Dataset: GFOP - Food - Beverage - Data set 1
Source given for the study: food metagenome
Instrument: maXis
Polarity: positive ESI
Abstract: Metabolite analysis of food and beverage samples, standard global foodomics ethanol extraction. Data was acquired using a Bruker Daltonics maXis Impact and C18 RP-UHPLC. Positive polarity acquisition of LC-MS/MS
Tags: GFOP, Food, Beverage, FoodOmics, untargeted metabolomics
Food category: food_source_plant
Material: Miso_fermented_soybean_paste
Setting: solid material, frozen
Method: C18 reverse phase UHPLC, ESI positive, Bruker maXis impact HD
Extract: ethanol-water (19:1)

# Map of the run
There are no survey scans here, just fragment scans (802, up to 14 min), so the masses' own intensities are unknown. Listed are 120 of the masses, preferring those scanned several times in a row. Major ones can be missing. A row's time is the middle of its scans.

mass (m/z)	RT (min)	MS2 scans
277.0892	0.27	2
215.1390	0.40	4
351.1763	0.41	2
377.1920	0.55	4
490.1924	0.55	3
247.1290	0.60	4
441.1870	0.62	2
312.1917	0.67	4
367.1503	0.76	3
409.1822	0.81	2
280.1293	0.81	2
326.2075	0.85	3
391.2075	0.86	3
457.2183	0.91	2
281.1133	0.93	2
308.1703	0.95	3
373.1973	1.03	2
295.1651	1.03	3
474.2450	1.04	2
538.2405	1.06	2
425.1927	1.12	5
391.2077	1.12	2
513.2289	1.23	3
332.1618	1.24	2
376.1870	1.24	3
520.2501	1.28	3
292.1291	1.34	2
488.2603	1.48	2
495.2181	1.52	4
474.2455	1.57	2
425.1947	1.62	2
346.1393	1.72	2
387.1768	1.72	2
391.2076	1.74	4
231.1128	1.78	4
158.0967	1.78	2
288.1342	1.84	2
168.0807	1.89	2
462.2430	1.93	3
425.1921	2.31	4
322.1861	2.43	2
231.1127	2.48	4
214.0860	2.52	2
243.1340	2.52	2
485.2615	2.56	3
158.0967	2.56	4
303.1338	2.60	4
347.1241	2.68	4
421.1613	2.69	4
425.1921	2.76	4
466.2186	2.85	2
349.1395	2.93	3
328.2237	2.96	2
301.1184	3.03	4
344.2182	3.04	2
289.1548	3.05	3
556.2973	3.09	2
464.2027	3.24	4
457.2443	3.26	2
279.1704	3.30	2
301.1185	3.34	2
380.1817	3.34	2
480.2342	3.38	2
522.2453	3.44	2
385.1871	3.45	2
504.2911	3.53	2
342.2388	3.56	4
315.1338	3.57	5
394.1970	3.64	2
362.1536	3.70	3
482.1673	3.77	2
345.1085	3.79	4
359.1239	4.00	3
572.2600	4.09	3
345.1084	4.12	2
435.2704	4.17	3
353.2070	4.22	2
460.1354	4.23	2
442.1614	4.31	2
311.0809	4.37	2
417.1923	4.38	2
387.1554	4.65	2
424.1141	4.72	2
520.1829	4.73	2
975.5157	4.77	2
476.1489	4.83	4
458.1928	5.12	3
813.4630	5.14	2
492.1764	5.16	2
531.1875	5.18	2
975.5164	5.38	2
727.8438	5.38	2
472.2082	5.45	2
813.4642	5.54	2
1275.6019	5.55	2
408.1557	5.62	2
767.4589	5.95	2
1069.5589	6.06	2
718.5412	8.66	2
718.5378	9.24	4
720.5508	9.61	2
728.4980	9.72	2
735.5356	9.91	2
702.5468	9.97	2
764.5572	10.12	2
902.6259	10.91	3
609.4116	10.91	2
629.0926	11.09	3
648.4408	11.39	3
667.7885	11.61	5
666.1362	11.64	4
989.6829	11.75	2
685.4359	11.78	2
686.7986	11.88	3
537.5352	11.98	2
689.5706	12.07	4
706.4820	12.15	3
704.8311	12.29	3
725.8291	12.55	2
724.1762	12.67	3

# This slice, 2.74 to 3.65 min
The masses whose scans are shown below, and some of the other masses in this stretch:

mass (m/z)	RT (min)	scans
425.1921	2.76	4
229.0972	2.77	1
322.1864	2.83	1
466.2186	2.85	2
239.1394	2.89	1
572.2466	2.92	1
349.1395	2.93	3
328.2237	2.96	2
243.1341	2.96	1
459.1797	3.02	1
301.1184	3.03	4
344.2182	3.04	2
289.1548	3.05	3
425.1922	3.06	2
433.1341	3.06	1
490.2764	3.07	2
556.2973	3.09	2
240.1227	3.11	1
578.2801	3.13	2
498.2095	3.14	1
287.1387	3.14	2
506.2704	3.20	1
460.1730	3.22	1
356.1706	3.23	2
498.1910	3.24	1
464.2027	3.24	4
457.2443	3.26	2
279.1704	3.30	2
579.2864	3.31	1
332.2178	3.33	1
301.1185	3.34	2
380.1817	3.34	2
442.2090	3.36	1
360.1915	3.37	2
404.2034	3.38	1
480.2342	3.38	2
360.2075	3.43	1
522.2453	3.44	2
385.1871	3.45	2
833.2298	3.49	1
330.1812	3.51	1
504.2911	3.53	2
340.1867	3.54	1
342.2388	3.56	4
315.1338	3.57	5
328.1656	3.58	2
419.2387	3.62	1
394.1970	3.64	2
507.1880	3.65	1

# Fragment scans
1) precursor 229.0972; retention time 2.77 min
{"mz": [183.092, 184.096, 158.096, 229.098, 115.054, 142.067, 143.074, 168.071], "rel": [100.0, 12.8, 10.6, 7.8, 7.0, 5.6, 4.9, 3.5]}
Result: [M+H]+ of C13H12N2O2, probably CC1=NC(C(=O)O)Cc2c1[nH]c1ccccc21. Estimated probability 0.71.
Peak formulas, by exact mass:
- 115.054: C9H7+
- 183.092: C12H11N2+
- 229.098: C13H13N2O2+ (precursor)
Ranked candidates for C13H12N2O2 [M+H]+:
- 71% CC1=NC(C(=O)O)Cc2c1[nH]c1ccccc21
- 29% not listed

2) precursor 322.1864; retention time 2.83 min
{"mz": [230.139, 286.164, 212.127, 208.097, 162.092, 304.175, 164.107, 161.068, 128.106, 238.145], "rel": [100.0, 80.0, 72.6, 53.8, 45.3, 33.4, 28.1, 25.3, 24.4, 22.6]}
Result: Ion C14H28NO7+, likely [M+H]+ of C14H27NO7; structure open. Estimated probability 0.94. Likely class: Carboxylic acids and derivatives.
Peak formulas, by exact mass:
- 162.092: C10H12NO+
- 164.107: C10H14NO+
- 208.097: C11H14NO3+
- 212.127: C11H18NO3+
- 230.139: C11H20NO4+
- 304.175: C14H26NO6+
Ranked candidates for C14H27NO7 [M+H]+:
- 10% CCOC(=O)C(CC(C)C)NCC(=O)C(O)C(O)C(O)CO (in silico)
- 90% not listed

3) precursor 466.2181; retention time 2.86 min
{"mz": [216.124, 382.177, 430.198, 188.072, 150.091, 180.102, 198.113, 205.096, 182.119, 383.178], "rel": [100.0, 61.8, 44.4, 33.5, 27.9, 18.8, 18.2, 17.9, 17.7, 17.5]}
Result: Ion C22H32N3O8+, likely [M+H]+ of C22H31N3O8; structure open. Estimated probability 0.95. Likely class: Carboxylic acids and derivatives.
Peak formulas, by exact mass:
- 150.091: C9H12NO+
- 180.102: C10H14NO2+
- 198.113: C10H16NO3+
- 216.124: C10H18NO4+
- 382.177: C21H24N3O4+
- 430.198: C22H28N3O6+
Ranked candidates for C22H31N3O8 [M+H]+:
- 12% CC(C)C(NCC(=O)C(O)C(O)C(O)CO)C(=O)NC(Cc1c[nH]c2ccccc12)C(=O)O (in silico)
- 7% CC(C)C(NCC1(O)OC(CO)C(O)C1O)C(=O)NC(Cc1c[nH]c2ccccc12)C(=O)O (in silico)
- 81% not listed

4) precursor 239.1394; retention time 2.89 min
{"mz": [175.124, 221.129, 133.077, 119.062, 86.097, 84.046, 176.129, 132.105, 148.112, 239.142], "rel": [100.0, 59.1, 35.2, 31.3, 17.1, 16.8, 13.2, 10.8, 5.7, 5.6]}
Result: Ion C12H19N2O3+, likely [M+H]+ of C12H18N2O3; structure open. Estimated probability 0.94. Likely class: Carboxylic acids and derivatives.
Peak formulas, by exact mass:
- 86.097: C5H12N+
- 133.077: C8H9N2+
- 148.112: C10H14N+
- 175.124: C11H15N2+
- 221.129: C12H17N2O2+
- 239.142: C12H19N2O3+ (precursor)

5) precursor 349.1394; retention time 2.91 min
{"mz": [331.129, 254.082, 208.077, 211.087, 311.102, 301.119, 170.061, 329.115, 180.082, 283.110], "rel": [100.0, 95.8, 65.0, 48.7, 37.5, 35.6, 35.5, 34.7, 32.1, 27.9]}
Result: Ion C17H21N2O6+, likely [M+H]+ of C17H20N2O6; structure open. Estimated probability 0.72.
Peak formulas, by exact mass:
- 170.061: C11H8NO+
- 208.077: C14H10NO+
- 211.087: C13H11N2O+
- 254.082: C15H12NO3+
- 301.119: C16H17N2O4+
- 331.129: C17H19N2O5+

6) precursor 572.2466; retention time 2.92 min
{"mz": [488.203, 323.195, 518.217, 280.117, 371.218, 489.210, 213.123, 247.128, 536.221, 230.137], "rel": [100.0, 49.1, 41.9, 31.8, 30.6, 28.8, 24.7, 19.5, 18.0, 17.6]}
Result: Precursor loses 3 H2O to 518.217. No confident formula. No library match.

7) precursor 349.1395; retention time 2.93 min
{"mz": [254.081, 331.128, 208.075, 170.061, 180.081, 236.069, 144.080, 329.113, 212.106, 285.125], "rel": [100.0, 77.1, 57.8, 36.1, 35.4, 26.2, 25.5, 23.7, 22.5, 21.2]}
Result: Ion C17H21N2O6+, likely [M+H]+ of C17H20N2O6; structure open. Estimated probability 0.74.
Peak formulas, by exact mass:
- 144.080: C10H10N+
- 180.081: C13H10N+
- 208.075: C14H10NO+
- 212.106: C14H14NO+
- 236.069: C12H12O5+•
- 254.081: C15H12NO3+
- 285.125: C16H17N2O3+
- 331.128: C17H19N2O5+

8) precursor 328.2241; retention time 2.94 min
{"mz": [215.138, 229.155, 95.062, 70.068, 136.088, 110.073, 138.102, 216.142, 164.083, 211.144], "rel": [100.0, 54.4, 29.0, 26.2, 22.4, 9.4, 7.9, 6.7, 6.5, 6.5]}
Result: Ion C16H30N3O4+, likely [M+H]+ of C16H29N3O4; structure open. Estimated probability 0.94.
Peak formulas, by exact mass:
- 136.088: C7H10N3+
- 211.144: C11H19N2O2+
- 215.138: C10H19N2O3+
- 229.155: C11H21N2O3+
Ranked candidates for C16H29N3O4 [M+H]+:
- 29% Ile-Pro-Val, CCC(C)C(N)C(=O)N1CCCC1C(=O)NC(C(=O)O)C(C)C
- 10% Leu-Pro-Val, CC(C)CC(N)C(=O)N1CCCC1C(=O)NC(C(=O)O)C(C)C
- 3% CCC(C)C(NC(=O)C1CCCN1C(=O)C(N)C(C)C)C(=O)O
- 58% not listed

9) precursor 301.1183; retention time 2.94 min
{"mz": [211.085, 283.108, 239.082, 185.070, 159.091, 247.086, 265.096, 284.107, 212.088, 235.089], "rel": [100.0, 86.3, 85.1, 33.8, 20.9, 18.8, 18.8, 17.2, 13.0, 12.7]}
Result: Ion formula C16H17N2O4+; adduct and structure open. Estimated probability 1.00. Likely class: Harmala alkaloids.
Peak formulas, by exact mass:
- 159.091: C10H11N2+
- 185.070: C11H9N2O+
- 239.082: C14H11N2O2+
- 247.086: C16H11N2O+
- 265.096: C16H13N2O2+
- 283.108: C16H15N2O3+

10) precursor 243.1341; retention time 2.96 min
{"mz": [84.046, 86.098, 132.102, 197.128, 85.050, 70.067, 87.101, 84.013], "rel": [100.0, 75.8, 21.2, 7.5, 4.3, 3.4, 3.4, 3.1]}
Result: Ion formula C11H19N2O4+; adduct and structure open. A better scan would help confirm this. Much of the strong signal is not assigned to this ion.

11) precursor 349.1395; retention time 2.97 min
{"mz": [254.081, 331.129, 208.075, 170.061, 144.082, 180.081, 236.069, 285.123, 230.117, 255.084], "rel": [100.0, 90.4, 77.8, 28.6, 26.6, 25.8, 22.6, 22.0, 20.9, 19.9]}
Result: Ion C17H21N2O6+, likely [M+H]+ of C17H20N2O6; structure open. Estimated probability 0.74.
Peak formulas, by exact mass:
- 144.082: C10H10N+
- 170.061: C11H8NO+
- 180.081: C13H10N+
- 230.117: C14H16NO2+
- 236.069: C12H12O5+•
- 254.081: C15H12NO3+
- 285.123: C16H17N2O3+
- 331.129: C17H19N2O5+

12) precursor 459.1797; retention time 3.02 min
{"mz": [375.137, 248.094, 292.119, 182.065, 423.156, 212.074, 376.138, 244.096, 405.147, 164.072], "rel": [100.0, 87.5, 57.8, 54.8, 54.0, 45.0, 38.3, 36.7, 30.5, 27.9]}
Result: Precursor loses 3 H2O to 405.147. No confident formula. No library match.

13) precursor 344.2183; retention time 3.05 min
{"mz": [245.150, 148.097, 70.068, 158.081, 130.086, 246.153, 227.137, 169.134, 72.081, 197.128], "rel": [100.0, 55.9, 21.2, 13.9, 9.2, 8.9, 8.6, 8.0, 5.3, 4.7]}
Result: Ion C16H30N3O5+, likely [M+H]+ of C16H29N3O5; structure open. A better scan would help confirm this. Estimated probability 0.86.
Peak formulas, by exact mass:
- 72.081: C4H10N+
- 130.086: C6H12NO2+
- 148.097: C6H14NO3+
- 158.081: C7H12NO3+
- 169.134: C9H17N2O+
- 197.128: C10H17N2O2+
- 245.150: C11H21N2O4+

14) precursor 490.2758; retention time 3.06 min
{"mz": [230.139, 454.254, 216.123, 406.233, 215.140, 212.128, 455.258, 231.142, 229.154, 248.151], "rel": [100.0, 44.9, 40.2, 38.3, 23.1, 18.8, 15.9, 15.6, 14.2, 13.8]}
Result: Ion C22H40N3O9+, likely [M+H]+ of C22H39N3O9; structure open. Estimated probability 0.93. Likely class: Carboxylic acids and derivatives.
Peak formulas, by exact mass:
- 212.128: C11H18NO3+
- 215.140: C10H19N2O3+
- 216.123: C10H18NO4+
- 229.154: C11H21N2O3+
- 230.139: C11H20NO4+
- 248.151: C14H20N2O2+•
- 406.233: C21H32N3O5+
- 454.254: C22H36N3O7+

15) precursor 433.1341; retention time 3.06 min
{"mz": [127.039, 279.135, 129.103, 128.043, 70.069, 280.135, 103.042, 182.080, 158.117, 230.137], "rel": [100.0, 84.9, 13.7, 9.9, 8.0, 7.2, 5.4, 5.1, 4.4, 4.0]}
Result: Low-mass fragments fit 129.103 C6H13N2O+, 127.039 C6H7O3+. No confident formula. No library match.

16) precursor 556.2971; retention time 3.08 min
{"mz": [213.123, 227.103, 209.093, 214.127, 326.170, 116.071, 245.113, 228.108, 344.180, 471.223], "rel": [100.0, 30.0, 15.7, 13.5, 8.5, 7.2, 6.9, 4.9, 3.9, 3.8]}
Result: Ion C25H42N5O9+, likely [M+H]+ of C25H41N5O9; structure open. Estimated probability 0.96.
Peak formulas, by exact mass:
- 116.071: C5H10NO2+
- 209.093: C10H13N2O3+
- 213.123: C10H17N2O3+
- 227.103: C10H15N2O4+
- 245.113: C10H17N2O5+
Ranked candidates for C25H41N5O9 [M+H]+:
- 21% CC(=O)NC(C(=O)NC(C(=O)NC(C(=O)N1CCCC1C(=O)N1CCCC1C(=O)O)C(C)C)C(C)O)C(C)O (in silico)
- 79% not listed

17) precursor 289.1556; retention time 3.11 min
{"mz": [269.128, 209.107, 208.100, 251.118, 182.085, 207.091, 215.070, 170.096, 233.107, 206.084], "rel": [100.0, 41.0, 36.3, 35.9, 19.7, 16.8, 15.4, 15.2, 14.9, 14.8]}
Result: Likely calcium adduct ion: CaC10H25N4O3+. Estimated probability 0.55.

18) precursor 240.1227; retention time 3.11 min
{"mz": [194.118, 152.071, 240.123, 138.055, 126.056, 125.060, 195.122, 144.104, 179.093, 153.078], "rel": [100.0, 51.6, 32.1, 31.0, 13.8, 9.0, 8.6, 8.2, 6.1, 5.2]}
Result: Ion C12H18NO4+, likely [M+H]+ of C12H17NO4; structure open. Estimated probability 0.94. Likely class: Carboxylic acids and derivatives.
Peak formulas, by exact mass:
- 125.060: C7H9O2+
- 126.056: C6H8NO2+
- 138.055: C7H8NO2+
- 152.071: C8H10NO2+
- 194.118: C11H16NO2+
- 240.123: C12H18NO4+ (precursor)
Ranked candidates for C12H17NO4 [M+H]+:
- 14% Cc1c(O)c(=O)ccn1C(CC(C)C)C(=O)O
- 10% Cc1cc(O)cc(=O)n1C(CC(C)C)C(=O)O
- 4% CCC(C)C(C(=O)O)n1ccc(=O)c(O)c1C
- 72% not listed

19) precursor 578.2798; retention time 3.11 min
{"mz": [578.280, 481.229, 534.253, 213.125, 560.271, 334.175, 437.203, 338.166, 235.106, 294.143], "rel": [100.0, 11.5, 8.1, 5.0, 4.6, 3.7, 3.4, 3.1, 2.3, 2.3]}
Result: Elutes with scan 16, and the two masses fit one molecule, C25H41N5O9, as [M+H]+ there and [M+Na]+ here. So this ion is probably C25H41N5NaO9+.
Peak formulas, by exact mass:
- 213.125: C13H18NaO+
- 235.106: C10H16N2NaO3+
- 294.143: C12H21N3NaO4+
- 334.175: C15H25N3NaO4+
- 534.253: C23H37N5NaO8+
- 560.271: C25H39N5NaO8+
- 578.280: C25H41N5NaO9+ (precursor)

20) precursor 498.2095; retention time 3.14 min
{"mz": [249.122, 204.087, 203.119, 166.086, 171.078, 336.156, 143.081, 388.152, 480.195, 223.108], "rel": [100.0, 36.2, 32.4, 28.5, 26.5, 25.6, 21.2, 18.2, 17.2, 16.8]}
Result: Ion formula probably C22H32N3O10+. Estimated probability 0.55.
Peak formulas, by exact mass:
- 143.081: C6H11N2O2+
- 166.086: C9H12NO2+
- 203.119: C12H15N2O+
- 204.087: C8H14NO5+
- 223.108: C11H15N2O3+
- 336.156: C16H22N3O5+
- 388.152: C19H22N3O6+

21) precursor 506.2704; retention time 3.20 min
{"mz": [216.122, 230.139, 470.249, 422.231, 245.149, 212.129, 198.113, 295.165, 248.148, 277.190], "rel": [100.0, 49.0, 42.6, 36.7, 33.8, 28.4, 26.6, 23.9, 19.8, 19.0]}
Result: Precursor loses 2 H2O to 470.249. No confident formula. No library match.

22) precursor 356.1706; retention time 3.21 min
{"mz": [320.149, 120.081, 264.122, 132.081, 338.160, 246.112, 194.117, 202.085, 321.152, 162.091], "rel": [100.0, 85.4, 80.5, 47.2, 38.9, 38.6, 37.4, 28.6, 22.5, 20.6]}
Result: Ion C17H26NO7+, likely [M+H]+ of C17H25NO7; structure open. Estimated probability 0.98.
Peak formulas, by exact mass:
- 120.081: C8H10N+
- 132.081: C9H10N+
- 162.091: C10H12NO+
- 246.112: C14H16NO3+
- 320.149: C17H22NO5+
- 338.160: C17H24NO6+

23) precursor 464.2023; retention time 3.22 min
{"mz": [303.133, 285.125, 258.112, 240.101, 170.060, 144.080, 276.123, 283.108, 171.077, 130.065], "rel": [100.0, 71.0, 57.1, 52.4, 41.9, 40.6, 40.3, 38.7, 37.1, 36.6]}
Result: Ion C22H30N3O8+, likely [M+H]+ of C22H29N3O8; structure open. Estimated probability 0.90.
Peak formulas, by exact mass:
- 130.065: C9H8N+
- 144.080: C10H10N+
- 170.060: C11H8NO+
- 171.077: C7H11N2O3+
- 240.101: C15H14NO2+
- 258.112: C15H16NO3+
- 276.123: C15H18NO4+
- 283.108: C16H15N2O3+
- 285.125: C16H17N2O3+
- 303.133: C13H21NO7+•
Ranked candidates for C22H29N3O8 [M+H]+:
- 8% O=C(CNC(Cc1c[nH]c2ccccc12)C(=O)N1CCCC1C(=O)O)C(O)C(O)C(O)CO (in silico)
- 3% NC(Cc1cn(C2OC(CO)C(O)C(O)C2O)c2ccccc12)C(=O)N1CCCC1C(=O)O (in silico)
- 89% not listed

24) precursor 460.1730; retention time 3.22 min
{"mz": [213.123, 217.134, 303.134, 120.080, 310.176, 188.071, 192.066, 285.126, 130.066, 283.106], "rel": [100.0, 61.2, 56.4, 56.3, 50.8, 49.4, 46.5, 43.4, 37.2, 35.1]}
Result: Low-mass fragments fit 130.066 C9H8N+, 120.080 C8H10N+. Possible markers: 130.066 (indole methylene), 120.080 (phenylalanine immonium). No confident formula. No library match.

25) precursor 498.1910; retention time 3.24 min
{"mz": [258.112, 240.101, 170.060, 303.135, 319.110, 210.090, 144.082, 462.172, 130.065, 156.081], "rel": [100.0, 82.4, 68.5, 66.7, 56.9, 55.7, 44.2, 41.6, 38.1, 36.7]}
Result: Precursor loses 2 H2O to 462.172. Low-mass fragments fit 156.081 C11H10N+, 144.082 C10H10N+, 130.065 C9H8N+. Possible markers: 130.065 (indole methylene). Candidate ion formulas, none certain: C22H32N3O8S+, score 0.21. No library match.

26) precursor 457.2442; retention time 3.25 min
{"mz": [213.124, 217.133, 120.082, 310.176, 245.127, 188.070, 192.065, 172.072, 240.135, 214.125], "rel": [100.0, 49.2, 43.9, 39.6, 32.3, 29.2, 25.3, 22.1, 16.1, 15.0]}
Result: Ion C24H33N4O5+, likely [M+H]+ of C24H32N4O5; structure open. Estimated probability 0.96. Likely class: Polypeptides.
Peak formulas, by exact mass:
- 120.082: C8H10N+
- 172.072: C6H10N3O3+
- 188.070: C11H10NO2+
- 192.065: C8H8N4O2+•
- 213.124: C10H17N2O3+
- 217.133: C13H17N2O+
- 240.135: C11H18N3O3+
- 310.176: C15H24N3O4+
Ranked candidates for C24H32N4O5 [M+H]+:
- 22% NC(Cc1ccccc1)C(=O)N1CCCC1C(=O)N1CCCC1C(=O)N1CCCC1C(=O)O (in silico)
- 78% not listed

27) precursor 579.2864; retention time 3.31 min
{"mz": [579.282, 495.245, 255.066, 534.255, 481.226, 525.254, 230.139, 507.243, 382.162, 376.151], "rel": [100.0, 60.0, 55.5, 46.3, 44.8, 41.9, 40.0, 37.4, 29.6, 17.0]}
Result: Precursor loses 3 H2O to 525.254. No confident formula. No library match.

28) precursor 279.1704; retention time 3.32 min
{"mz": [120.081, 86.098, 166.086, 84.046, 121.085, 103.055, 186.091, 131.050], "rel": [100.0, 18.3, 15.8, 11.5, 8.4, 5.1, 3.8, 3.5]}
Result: Tentatively H-Phe-Leu-OH, CC(C)CC(NC(=O)C(N)Cc1ccccc1)C(=O)O or a related isomer (C15H22N2O3, [M+H]+). Estimated probability 0.54. Likely class: Carboxylic acids and derivatives.
Peak formulas, by exact mass:
- 103.055: C8H7+
- 120.081: C8H10N+
- 166.086: C9H12NO2+

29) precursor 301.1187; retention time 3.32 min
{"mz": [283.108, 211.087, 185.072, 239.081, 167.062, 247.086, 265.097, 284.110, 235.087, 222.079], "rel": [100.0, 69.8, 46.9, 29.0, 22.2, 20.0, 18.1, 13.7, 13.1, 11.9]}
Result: [M+H]+ of C16H16N2O4; best candidate, uncertain: 3,4,5-trihydroxy-1-(9H-pyrido[3,4-b]indol-1-yl)pentan-1-one, O=C(CC(O)C(O)CO)c1nccc2c1[nH]c1ccccc12. Estimated probability 0.53. Likely class: Harmala alkaloids.
Peak formulas, by exact mass:
- 185.072: C11H9N2O+
- 211.087: C13H11N2O+
- 222.079: C14H10N2O+•
- 235.087: C15H11N2O+
- 239.081: C14H11N2O2+
- 247.086: C16H11N2O+
- 265.097: C16H13N2O2+
- 283.108: C16H15N2O3+
Ranked candidates for C16H16N2O4 [M+H]+:
- 53% 3,4,5-trihydroxy-1-(9H-pyrido[3,4-b]indol-1-yl)pentan-1-one, O=C(CC(O)C(O)CO)c1nccc2c1[nH]c1ccccc12
- 47% not listed

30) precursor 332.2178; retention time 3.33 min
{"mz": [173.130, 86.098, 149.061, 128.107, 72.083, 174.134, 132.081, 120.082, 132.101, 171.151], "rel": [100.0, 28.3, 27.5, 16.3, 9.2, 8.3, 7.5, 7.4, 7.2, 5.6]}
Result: Ion formula C15H30N3O5+; adduct and structure open. A better scan would help confirm this.

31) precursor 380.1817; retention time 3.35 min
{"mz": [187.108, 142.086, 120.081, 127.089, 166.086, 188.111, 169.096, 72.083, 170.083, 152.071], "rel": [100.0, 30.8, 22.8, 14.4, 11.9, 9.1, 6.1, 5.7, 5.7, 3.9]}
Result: Tentatively Asp-Val-Phe, CC(C)C(NC(=O)C(N)CC(=O)O)C(=O)NC(Cc1ccccc1)C(=O)O or a related isomer (C18H25N3O6, [M+H]+). Estimated probability 0.70.
Peak formulas, by exact mass:
- 120.081: C8H10N+
- 142.086: C7H12NO2+
- 166.086: C9H12NO2+
- 187.108: C8H15N2O3+

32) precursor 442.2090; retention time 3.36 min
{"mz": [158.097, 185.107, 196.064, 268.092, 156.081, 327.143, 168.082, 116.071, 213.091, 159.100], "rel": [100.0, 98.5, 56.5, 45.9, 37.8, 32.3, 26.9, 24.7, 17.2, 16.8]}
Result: Low-mass fragments fit 158.097 C11H12N+, 156.081 C11H10N+, 116.071 C5H10NO2+. No confident formula. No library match.

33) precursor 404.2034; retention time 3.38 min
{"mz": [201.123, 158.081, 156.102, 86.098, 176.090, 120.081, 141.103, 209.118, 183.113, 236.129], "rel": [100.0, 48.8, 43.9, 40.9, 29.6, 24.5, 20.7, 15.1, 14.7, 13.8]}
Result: Precursor loses C8H13NO5 to 201.123. Low-mass fragments fit 141.103 C7H13N2O+, 120.081 C8H10N+. Possible markers: 120.081 (phenylalanine immonium). No confident formula. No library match.

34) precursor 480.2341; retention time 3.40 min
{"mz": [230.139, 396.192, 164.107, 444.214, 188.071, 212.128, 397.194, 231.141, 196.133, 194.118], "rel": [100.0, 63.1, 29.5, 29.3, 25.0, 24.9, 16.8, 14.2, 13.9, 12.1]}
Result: Ion C23H34N3O8+, likely [M+H]+ of C23H33N3O8; structure open. Estimated probability 0.93. Likely class: Carboxylic acids and derivatives.
Peak formulas, by exact mass:
- 164.107: C10H14NO+
- 188.071: C11H10NO2+
- 194.118: C11H16NO2+
- 196.133: C11H18NO2+
- 212.128: C11H18NO3+
- 230.139: C11H20NO4+
- 396.192: C22H26N3O4+
- 444.214: C23H30N3O6+
Ranked candidates for C23H33N3O8 [M+H]+:
- 15% CC(C)CC(NCC(=O)C(O)C(O)C(O)CO)C(=O)NC(Cc1c[nH]c2ccccc12)C(=O)O (in silico)
- 4% CCC(C)C(NCC(=O)C(O)C(O)C(O)CO)C(=O)NC(Cc1c[nH]c2ccccc12)C(=O)O (in silico)
- 81% not listed

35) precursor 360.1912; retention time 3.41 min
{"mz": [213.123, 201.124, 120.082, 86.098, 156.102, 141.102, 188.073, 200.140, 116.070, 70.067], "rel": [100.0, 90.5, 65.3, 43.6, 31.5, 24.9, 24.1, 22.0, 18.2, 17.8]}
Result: [M+H]+ of C19H25N3O4; probably Phe-Pro-Pro, NC(Cc1ccccc1)C(=O)N1CCCC1C(=O)N1CCCC1C(=O)O or a near isomer. Estimated probability 0.75.
Peak formulas, by exact mass:
- 116.070: C5H10NO2+
- 120.082: C8H10N+
- 141.102: C7H13N2O+
- 156.102: C8H14NO2+
- 200.140: C9H18N3O2+
- 201.124: C9H17N2O3+
- 213.123: C10H17N2O3+

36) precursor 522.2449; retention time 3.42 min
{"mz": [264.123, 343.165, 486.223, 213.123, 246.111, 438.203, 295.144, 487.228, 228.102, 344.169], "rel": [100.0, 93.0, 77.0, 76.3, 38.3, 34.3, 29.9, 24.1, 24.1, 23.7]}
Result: Ion C25H36N3O9+, likely [M+H]+ of C25H35N3O9; structure open. Estimated probability 0.93. Likely class: Carboxylic acids and derivatives.
Peak formulas, by exact mass:
- 213.123: C10H17N2O3+
- 228.102: C14H14NO2+
- 264.123: C14H18NO4+
- 295.144: C18H19N2O2+
- 343.165: C19H23N2O4+
- 438.203: C24H28N3O5+
- 486.223: C25H32N3O7+
Ranked candidates for C25H35N3O9 [M+H]+:
- 14% O=C(CNC(Cc1ccccc1)C(=O)N1CCCC1C(=O)N1CCCC1C(=O)O)C(O)C(O)C(O)CO (in silico)
- 4% O=C(O)C1CCCN1C(=O)C1CCCN1C(=O)C(Cc1ccccc1)NCC1(O)OC(CO)C(O)C1O (in silico)
- 82% not listed

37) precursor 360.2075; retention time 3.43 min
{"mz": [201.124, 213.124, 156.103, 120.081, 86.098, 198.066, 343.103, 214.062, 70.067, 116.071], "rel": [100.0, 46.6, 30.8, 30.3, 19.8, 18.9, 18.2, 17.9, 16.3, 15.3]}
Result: Low-mass fragments fit 156.103 C8H14NO2+, 120.081 C8H10N+, 116.071 C5H10NO2+. Possible markers: 120.081 (phenylalanine immonium). No confident formula. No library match.

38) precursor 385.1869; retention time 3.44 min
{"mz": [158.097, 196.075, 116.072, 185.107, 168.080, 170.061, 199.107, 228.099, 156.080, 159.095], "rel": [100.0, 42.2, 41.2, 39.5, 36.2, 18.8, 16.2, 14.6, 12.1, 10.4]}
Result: Ion C20H25N4O4+, likely [M+H]+ of C20H24N4O4; structure open. Estimated probability 0.98. Likely class: Carboxylic acids and derivatives.
Peak formulas, by exact mass:
- 116.072: C5H10NO2+
- 158.097: C11H12N+
- 170.061: C11H8NO+
- 185.107: C12H13N2+
- 196.075: C11H8N4+•
- 228.099: C9H14N3O4+
Ranked candidates for C20H24N4O4 [M+H]+:
- 15% CC1NC(C(=O)NCC(=O)N2CCCC2C(=O)O)Cc2c1[nH]c1ccccc21 (in silico)
- 85% not listed

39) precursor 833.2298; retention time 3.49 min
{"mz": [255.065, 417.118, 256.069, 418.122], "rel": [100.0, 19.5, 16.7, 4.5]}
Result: Ion formula C42H41O18+; adduct and structure open. Estimated probability 0.96.
Peak formulas, by exact mass:
- 255.065: C15H11O4+
- 417.118: C21H21O9+

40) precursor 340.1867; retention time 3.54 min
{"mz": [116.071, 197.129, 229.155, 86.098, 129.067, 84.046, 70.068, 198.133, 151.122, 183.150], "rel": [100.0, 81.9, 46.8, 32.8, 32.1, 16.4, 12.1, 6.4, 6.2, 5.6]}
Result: Tentatively CCC(C)C(NC(=O)C1CCC(=O)N1)C(=O)N1CCCC1C(=O)O or a related isomer (C16H25N3O5, [M+H]+). Estimated probability 0.56.
Peak formulas, by exact mass:
- 116.071: C5H10NO2+
- 129.067: C5H9N2O2+
- 151.122: C9H15N2+
- 183.150: C10H19N2O+
- 197.129: C10H17N2O2+
- 229.155: C11H21N2O3+

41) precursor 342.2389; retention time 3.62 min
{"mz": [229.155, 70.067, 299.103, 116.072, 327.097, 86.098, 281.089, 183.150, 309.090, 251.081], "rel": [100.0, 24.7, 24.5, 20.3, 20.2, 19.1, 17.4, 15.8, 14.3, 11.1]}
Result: Ion C17H32N3O4+, likely [M+H]+ of C17H31N3O4; structure open.

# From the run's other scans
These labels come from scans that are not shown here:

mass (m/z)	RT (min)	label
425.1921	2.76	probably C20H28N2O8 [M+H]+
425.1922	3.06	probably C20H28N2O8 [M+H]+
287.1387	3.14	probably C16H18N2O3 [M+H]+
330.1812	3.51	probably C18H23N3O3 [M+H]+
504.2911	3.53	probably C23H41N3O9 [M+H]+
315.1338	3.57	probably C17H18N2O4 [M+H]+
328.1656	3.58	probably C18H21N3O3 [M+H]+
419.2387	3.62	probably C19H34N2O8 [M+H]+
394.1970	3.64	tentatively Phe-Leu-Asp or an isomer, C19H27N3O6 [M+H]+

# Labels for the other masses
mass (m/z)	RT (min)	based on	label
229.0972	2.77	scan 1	likely CC1=NC(C(=O)O)Cc2c1[nH]c1ccccc21, C13H12N2O2 [M+H]+
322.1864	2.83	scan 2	probably C14H27NO7 [M+H]+
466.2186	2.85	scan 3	probably C22H31N3O8 [M+H]+
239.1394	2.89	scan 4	probably C12H18N2O3 [M+H]+
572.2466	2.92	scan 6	unassigned
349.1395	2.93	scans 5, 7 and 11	probably C17H20N2O6 [M+H]+
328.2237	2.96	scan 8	probably C16H29N3O4 [M+H]+
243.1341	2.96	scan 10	probably C11H19N2O4+ (the spectrum may be mixed)
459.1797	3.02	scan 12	unassigned
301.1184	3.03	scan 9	C16H17N2O4+
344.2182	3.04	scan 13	probably C16H29N3O5 [M+H]+
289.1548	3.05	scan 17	probably a calcium adduct ion
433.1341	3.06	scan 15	unassigned
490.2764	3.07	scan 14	probably C22H39N3O9 [M+H]+
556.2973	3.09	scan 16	probably C25H41N5O9 [M+H]+
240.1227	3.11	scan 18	probably C12H17NO4 [M+H]+
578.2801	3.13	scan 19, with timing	probably [M+Na]+ of the molecule that gives 556.2973 (C25H41N5O9)
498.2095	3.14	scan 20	tentatively C22H32N3O10+
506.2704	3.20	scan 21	unassigned
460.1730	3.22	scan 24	unassigned
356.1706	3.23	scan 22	probably C17H25NO7 [M+H]+
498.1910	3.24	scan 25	unassigned
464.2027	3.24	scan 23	probably C22H29N3O8 [M+H]+
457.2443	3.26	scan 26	probably C24H32N4O5 [M+H]+
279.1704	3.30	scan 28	tentatively H-Phe-Leu-OH or an isomer, C15H22N2O3 [M+H]+
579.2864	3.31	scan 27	unassigned
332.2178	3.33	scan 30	probably C15H30N3O5+
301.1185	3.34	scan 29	tentatively 3,4,5-trihydroxy-1-(9H-pyrido[3,4-b]indol-1-yl)pentan-1-one, C16H16N2O4 [M+H]+
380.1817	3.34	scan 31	tentatively Asp-Val-Phe or an isomer, C18H25N3O6 [M+H]+
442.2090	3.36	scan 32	unassigned
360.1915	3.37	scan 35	likely Phe-Pro-Pro or an isomer, C19H25N3O4 [M+H]+
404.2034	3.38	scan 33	unassigned
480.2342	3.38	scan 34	probably C23H33N3O8 [M+H]+
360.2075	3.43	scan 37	unassigned
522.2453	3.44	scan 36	probably C25H35N3O9 [M+H]+
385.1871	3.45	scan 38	probably C20H24N4O4 [M+H]+
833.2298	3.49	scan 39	C42H41O18+
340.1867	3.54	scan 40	tentatively CCC(C)C(NC(=O)C1CCC(=O)N1)C(=O)N1CCCC1C(=O)O or an isomer, C16H25N3O5 [M+H]+
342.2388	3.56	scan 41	probably C17H31N3O4 [M+H]+
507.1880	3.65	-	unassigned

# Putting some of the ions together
- At 3.09 min, 2 masses probably come from one molecule, C25H41N5O9: 556.2973 [M+H]+ and 578.2801 [M+Na]+.